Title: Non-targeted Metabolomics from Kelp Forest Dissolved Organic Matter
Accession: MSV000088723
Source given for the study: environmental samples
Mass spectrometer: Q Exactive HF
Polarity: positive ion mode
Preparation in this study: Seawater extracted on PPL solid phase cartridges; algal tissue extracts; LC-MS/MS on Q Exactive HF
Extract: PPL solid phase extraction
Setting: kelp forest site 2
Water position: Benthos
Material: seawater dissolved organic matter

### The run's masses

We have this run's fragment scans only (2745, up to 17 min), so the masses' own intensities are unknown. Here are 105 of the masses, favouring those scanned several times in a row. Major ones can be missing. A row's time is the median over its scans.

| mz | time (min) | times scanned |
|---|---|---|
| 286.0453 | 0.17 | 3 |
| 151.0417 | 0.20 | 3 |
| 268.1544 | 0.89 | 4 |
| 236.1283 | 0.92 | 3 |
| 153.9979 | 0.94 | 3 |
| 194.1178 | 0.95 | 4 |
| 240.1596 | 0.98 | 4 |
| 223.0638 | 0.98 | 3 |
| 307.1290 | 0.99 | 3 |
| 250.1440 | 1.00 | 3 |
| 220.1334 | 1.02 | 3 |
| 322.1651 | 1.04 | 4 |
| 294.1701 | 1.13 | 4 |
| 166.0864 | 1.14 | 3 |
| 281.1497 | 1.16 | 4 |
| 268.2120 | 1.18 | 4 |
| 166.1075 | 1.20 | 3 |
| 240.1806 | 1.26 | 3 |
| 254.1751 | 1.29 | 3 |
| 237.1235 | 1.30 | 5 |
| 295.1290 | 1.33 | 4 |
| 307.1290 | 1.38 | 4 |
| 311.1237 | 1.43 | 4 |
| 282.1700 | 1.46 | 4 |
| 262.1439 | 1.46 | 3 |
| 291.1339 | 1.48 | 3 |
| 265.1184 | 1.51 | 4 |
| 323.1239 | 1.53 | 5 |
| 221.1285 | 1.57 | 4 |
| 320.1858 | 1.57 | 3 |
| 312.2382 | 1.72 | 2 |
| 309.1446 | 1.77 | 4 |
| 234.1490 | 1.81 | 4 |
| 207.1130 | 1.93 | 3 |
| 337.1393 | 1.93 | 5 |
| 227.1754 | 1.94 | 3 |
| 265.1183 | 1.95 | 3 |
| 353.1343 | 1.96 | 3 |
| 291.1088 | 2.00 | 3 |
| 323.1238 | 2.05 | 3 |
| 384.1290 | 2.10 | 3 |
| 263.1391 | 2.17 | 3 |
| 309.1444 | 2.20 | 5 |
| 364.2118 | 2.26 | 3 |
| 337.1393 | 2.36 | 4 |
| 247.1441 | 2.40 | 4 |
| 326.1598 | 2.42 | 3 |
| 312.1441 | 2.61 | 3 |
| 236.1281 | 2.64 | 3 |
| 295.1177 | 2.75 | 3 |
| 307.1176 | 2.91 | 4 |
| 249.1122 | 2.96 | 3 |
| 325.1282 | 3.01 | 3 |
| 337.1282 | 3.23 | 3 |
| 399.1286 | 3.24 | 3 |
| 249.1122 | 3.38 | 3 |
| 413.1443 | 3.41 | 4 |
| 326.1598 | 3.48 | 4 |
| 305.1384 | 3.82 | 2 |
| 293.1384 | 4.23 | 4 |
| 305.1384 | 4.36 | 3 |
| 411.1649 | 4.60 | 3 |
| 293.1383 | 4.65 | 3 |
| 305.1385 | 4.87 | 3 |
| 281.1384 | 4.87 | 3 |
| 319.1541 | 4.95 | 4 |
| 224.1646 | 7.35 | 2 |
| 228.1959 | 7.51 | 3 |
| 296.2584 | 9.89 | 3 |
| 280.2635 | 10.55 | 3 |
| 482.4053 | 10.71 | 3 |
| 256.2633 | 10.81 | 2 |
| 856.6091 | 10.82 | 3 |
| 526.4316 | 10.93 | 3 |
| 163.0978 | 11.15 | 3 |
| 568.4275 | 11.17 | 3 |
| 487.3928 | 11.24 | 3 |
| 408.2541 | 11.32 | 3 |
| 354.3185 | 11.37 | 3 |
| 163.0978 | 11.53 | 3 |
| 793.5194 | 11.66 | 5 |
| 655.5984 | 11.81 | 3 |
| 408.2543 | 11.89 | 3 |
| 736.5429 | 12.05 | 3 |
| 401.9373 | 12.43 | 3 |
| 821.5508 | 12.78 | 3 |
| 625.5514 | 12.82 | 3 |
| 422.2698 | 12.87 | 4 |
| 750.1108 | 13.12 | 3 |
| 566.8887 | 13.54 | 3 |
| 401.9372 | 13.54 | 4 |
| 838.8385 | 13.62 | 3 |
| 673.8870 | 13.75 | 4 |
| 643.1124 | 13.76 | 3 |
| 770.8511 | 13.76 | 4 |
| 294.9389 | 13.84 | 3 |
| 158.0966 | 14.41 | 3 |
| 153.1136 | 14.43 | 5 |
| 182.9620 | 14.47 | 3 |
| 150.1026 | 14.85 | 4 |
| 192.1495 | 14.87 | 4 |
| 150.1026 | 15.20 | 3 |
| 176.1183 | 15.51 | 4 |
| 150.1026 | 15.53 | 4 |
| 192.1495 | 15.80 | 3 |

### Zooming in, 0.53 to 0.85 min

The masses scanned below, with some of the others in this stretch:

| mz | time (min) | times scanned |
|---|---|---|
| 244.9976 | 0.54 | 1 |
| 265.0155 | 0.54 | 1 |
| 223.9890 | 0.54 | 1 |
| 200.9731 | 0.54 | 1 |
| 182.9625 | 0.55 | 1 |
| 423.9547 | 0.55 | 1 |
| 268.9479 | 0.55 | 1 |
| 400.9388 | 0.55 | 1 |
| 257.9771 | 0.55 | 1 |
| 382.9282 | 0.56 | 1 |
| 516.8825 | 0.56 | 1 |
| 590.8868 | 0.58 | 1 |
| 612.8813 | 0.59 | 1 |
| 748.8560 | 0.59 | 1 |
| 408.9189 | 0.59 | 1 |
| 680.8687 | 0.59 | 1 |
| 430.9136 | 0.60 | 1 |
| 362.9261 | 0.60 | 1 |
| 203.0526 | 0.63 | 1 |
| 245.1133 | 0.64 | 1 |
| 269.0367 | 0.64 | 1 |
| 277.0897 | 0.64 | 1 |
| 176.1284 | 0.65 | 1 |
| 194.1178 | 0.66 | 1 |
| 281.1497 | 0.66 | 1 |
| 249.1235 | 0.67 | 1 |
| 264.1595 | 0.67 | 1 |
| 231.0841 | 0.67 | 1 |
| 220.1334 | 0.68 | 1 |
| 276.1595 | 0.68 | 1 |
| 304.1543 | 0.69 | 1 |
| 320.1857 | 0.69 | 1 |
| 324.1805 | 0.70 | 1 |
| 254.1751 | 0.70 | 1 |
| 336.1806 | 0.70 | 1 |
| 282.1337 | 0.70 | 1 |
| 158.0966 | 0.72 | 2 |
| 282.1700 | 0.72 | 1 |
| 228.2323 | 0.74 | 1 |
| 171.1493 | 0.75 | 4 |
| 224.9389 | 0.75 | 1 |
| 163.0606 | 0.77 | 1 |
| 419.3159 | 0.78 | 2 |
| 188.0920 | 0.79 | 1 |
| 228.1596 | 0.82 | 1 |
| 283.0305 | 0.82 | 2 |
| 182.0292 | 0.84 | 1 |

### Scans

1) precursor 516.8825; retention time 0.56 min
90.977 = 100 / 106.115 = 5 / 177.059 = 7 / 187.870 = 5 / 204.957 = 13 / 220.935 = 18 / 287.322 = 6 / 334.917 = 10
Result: Likely inorganic or metal-containing ion.

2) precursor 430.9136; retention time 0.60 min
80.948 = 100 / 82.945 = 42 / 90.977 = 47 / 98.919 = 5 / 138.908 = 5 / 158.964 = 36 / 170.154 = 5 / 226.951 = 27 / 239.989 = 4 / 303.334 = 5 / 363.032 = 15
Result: Likely salt cluster ion.

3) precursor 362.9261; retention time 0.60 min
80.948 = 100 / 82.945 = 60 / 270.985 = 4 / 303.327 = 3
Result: Likely salt cluster ion. This scan alone may not settle the call.

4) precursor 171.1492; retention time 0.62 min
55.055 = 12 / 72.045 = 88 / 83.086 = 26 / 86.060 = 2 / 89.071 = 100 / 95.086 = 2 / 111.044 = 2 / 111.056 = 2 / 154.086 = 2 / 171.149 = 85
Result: Ion C9H19N2O+, likely [M+H]+ of C9H18N2O; structure open.
Peaks:
- 55.055 C4H7+
- 72.045 C3H6NO+
- 83.086 C6H11+
- 89.071 C3H9N2O+
- 171.149 C9H19N2O+ precursor
Structure candidates for C9H18N2O [M+H]+, most likely first:
- 14% 3-Cyclohexyl-1,1-dimethylurea, CN(C)C(=O)NC1CCCCC1
- 86% none of these

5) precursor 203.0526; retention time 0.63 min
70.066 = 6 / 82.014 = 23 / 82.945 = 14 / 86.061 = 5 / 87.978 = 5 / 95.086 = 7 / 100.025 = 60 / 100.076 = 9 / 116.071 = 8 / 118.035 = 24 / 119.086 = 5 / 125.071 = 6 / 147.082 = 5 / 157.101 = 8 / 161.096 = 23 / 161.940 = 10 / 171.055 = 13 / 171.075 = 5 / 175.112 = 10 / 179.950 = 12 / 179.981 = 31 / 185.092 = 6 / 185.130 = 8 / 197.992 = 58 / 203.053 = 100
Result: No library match. No confident formula.

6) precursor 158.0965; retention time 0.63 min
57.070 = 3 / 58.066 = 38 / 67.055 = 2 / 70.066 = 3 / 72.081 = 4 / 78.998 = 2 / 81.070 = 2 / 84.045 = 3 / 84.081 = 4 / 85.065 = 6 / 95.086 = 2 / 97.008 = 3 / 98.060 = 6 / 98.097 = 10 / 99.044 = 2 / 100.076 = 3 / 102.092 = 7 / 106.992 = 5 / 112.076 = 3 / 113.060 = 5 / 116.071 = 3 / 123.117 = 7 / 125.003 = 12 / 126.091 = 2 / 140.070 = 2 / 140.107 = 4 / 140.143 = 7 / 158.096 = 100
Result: Tentative composition C11H12N+.

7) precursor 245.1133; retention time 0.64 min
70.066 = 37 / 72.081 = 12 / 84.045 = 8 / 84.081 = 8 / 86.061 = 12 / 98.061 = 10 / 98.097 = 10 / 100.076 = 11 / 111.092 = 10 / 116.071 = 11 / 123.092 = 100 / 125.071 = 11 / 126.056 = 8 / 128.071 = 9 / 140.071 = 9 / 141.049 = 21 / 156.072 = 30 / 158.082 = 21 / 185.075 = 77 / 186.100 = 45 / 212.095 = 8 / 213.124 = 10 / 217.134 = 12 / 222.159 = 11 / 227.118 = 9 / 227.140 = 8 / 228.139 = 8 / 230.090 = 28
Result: Tentative composition C10H17N2O5+. Class: Carboxylic acids and derivatives.
Peaks:
- 70.066 C4H8N+
- 72.081 C4H10N+
- 84.045 C4H6NO+
- 84.081 C5H10N+
- 86.061 C4H8NO+
- 98.061 C5H8NO+
- 98.097 C6H12N+
- 100.076 C5H10NO+
- 111.092 C6H11N2+
- 116.071 C5H10NO2+
- 123.092 C7H11N2+
- 125.071 C6H9N2O+
- 126.056 C6H8NO2+
- 128.071 C6H10NO2+
- 140.071 C7H10NO2+
- 158.082 C7H12NO3+
- 230.090 C9H14N2O5+•

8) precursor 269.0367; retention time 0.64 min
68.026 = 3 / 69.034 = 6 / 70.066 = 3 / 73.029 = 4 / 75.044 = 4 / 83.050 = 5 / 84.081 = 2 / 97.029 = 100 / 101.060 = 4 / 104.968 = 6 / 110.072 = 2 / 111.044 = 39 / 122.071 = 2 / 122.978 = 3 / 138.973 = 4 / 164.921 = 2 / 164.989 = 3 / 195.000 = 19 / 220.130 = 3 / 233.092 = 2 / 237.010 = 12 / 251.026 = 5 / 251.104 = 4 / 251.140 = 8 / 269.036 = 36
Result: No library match. Candidate ion formulas, none certain: C16H10ClO2+, score 0.19. By mass alone: 69.034 C4H5O+.

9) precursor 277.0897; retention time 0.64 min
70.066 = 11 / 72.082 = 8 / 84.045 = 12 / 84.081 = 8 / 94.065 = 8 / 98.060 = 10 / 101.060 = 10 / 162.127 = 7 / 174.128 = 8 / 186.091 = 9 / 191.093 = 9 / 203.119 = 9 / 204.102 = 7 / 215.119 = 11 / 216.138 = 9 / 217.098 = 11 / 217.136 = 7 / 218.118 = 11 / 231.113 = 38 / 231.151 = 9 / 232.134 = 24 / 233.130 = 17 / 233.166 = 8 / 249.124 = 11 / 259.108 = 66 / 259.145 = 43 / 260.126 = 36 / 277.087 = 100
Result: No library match. No confident formula. By mass alone: 101.060 C5H9O2+, 98.060 C5H8NO+, 94.065 C6H8N+, 84.081 C5H10N+, 70.066 C4H8N+. Commonly read as 70.066 (proline immonium), though other structures fit.

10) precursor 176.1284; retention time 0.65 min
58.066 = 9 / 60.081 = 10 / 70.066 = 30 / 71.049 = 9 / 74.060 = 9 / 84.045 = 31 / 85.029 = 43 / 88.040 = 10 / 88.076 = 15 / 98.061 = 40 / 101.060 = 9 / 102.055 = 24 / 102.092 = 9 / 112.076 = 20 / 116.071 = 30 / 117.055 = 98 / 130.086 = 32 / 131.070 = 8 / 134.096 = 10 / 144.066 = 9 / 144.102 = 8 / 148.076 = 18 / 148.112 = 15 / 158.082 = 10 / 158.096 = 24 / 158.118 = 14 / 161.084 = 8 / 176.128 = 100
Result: Composition C8H18NO3+; not identified further. This scan alone may not settle the call.
Peaks:
- 58.066 C3H8N+
- 60.081 C3H10N+
- 70.066 C4H8N+
- 71.049 C4H7O+
- 74.060 C3H8NO+
- 84.045 C4H6NO+
- 85.029 C4H5O2+
- 88.040 C3H6NO2+
- 88.076 C4H10NO+
- 98.061 C5H8NO+
- 101.060 C5H9O2+
- 102.055 C4H8NO2+
- 102.092 C5H12NO+
- 112.076 C6H10NO+
- 116.071 C5H10NO2+
- 117.055 C5H9O3+
- 130.086 C6H12NO2+
- 131.070 C6H11O3+
- 144.102 C7H14NO2+
- 158.118 C8H16NO2+
- 176.128 C8H18NO3+ precursor
Structure candidates for C8H18NO3 [M]+, most likely first:
- 42% [(2R)-2-hydroxy-4-methoxy-4-oxobutyl]-trimethylazanium, COC(=O)CC(O)C[N+](C)(C)C
- 58% none of these

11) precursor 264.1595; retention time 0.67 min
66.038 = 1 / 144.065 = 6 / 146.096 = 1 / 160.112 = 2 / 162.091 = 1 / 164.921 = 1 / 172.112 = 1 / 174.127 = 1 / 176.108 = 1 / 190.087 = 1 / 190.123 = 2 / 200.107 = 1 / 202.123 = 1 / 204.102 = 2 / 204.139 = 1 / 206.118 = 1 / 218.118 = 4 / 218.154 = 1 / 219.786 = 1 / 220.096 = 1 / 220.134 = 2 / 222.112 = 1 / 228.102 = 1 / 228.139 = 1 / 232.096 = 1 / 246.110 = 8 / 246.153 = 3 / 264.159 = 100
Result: Composition C15H22NO3+; not identified further.
Peaks:
- 144.065 C6H10NO3+
- 146.096 C10H12N+
- 160.112 C11H14N+
- 162.091 C10H12NO+
- 172.112 C12H14N+
- 174.127 C12H16N+
- 176.108 C11H14NO+
- 190.087 C11H12NO2+
- 190.123 C12H16NO+
- 200.107 C13H14NO+
- 202.123 C13H16NO+
- 204.102 C12H14NO2+
- 204.139 C13H18NO+
- 206.118 C12H16NO2+
- 218.118 C13H16NO2+
- 218.154 C14H20NO+
- 220.134 C13H18NO2+
- 222.112 C12H16NO3+
- 228.139 C15H18NO+
- 264.159 C15H22NO3+ precursor

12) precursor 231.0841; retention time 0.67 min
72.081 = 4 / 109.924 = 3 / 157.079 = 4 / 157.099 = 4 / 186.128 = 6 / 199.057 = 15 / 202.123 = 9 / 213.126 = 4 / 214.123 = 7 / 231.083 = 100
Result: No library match. No confident formula. Neutral losses: CH4O to 199.057. By mass alone: 72.081 C4H10N+.

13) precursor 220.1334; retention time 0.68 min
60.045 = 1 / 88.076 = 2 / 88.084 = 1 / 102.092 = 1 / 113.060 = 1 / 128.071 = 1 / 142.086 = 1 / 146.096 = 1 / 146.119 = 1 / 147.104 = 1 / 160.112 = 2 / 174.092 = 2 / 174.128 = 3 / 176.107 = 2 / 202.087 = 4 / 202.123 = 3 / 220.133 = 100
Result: Ion C13H18NO2+, likely [M+H]+ of C13H17NO2; structure open.
Peaks:
- 60.045 C2H6NO+
- 88.076 C4H10NO+
- 102.092 C5H12NO+
- 113.060 C6H9O2+
- 128.071 C6H10NO2+
- 142.086 C7H12NO2+
- 147.104 C10H13N+•
- 160.112 C11H14N+
- 174.092 C11H12NO+
- 174.128 C12H16N+
- 176.107 C11H14NO+
- 202.123 C13H16NO+
- 220.133 C13H18NO2+ precursor

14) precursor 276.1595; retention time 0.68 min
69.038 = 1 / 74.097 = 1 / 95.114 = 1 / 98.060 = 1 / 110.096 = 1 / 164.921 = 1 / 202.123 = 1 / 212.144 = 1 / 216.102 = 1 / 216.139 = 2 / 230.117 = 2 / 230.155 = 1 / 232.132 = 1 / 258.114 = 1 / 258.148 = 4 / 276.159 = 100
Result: Composition C16H22NO3+; not identified further.

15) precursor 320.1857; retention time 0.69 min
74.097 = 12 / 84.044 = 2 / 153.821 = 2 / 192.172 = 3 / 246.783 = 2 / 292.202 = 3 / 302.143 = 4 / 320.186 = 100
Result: Tentative composition C18H26NO4+.

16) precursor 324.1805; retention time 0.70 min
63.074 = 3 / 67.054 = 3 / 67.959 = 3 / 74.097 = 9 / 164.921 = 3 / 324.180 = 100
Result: Tentative composition C17H26NO5+.
Peaks:
- 67.054 C5H7+
- 74.097 C4H12N+
- 324.180 C17H26NO5+ precursor

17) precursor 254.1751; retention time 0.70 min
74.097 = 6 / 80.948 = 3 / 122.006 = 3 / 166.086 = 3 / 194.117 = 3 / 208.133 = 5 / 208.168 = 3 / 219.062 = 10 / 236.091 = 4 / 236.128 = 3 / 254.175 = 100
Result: Composition C14H24NO3+; not identified further. This scan alone may not settle the call.

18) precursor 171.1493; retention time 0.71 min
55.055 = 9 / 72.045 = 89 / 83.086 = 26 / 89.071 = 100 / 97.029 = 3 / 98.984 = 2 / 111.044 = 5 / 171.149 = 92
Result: Ion C9H19N2O+, likely [M+H]+ of C9H18N2O; structure open.
Peaks:
- 55.055 C4H7+
- 72.045 C3H6NO+
- 83.086 C6H11+
- 89.071 C3H9N2O+
- 171.149 C9H19N2O+ precursor
Structure candidates for C9H18N2O [M+H]+, most likely first:
- 14% 3-Cyclohexyl-1,1-dimethylurea, CN(C)C(=O)NC1CCCCC1
- 86% none of these

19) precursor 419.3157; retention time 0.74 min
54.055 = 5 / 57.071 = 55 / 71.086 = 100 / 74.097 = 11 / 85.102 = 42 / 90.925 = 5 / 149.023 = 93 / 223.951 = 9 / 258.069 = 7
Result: Ion C26H43O4+, likely [M+H]+ of C26H42O4; structure open. Class: Benzene and substituted derivatives.
Peaks:
- 57.071 C4H9+
- 71.086 C5H11+
- 85.102 C6H13+
- 149.023 C8H5O3+

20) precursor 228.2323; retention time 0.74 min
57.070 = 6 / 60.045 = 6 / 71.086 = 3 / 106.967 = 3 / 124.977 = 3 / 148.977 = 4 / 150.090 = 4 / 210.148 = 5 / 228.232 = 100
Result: [M+H]+ of C14H29NO; a weak lead is Tetradecanamide, CCCCCCCCCCCCCC(N)=O or something close to it.

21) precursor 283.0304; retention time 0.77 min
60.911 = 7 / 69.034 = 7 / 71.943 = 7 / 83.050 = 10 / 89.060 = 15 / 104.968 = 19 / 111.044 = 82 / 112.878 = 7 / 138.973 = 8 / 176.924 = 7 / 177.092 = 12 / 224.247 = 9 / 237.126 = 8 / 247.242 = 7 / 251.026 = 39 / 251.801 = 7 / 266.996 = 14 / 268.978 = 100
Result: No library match. No confident formula. By mass alone: 69.034 C4H5O+.

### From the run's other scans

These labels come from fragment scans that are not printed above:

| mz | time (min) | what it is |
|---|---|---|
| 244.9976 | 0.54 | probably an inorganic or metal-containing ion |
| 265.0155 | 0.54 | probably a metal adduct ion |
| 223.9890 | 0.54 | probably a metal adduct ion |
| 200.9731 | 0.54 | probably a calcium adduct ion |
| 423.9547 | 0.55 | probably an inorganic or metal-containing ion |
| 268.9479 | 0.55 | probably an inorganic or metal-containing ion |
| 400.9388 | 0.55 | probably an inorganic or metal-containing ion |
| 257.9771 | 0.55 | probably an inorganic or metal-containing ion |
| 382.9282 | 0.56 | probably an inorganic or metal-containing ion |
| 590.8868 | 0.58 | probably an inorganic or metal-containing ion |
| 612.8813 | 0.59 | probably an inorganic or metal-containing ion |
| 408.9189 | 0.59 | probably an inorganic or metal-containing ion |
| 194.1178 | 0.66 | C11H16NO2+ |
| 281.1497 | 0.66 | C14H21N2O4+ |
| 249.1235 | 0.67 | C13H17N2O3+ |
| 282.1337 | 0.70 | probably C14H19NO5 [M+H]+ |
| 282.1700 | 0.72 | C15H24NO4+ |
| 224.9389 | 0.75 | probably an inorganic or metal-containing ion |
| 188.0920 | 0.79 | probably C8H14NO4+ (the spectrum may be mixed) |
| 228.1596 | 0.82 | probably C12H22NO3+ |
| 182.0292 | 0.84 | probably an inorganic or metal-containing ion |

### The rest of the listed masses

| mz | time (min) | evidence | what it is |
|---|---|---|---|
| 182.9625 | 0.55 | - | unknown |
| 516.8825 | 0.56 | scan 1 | probably an inorganic or metal-containing ion |
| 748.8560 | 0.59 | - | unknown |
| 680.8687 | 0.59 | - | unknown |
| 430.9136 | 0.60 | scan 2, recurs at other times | probably a salt cluster ion (perhaps background, or a peak's tail) |
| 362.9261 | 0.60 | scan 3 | probably a salt cluster ion |
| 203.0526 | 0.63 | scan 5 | unknown |
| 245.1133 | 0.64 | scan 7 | tentatively C10H17N2O5+ |
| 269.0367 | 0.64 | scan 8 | unknown |
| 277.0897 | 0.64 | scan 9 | unknown |
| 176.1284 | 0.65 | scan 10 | probably C8H18NO3+ |
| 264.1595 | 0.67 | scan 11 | C15H22NO3+ |
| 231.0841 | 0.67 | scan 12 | unknown |
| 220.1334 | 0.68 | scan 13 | probably C13H17NO2 [M+H]+ |
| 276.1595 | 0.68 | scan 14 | probably C16H22NO3+ |
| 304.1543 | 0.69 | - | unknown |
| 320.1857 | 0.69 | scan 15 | tentatively C18H26NO4+ |
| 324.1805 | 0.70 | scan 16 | tentatively C17H26NO5+ |
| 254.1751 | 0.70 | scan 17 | probably C14H24NO3+ |
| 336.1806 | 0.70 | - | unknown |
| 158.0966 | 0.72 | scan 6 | tentatively C11H12N+ |
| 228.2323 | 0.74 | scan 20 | tentatively Tetradecanamide or an isomer, C14H29NO [M+H]+, usually a lab contaminant |
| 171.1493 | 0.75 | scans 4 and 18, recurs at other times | probably C9H18N2O [M+H]+ (perhaps background, or a peak's tail) |
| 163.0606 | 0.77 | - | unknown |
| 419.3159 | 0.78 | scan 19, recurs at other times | probably C26H42O4 [M+H]+ (perhaps background, or a peak's tail) |
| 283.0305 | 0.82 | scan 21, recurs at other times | unknown (perhaps background, or a peak's tail) |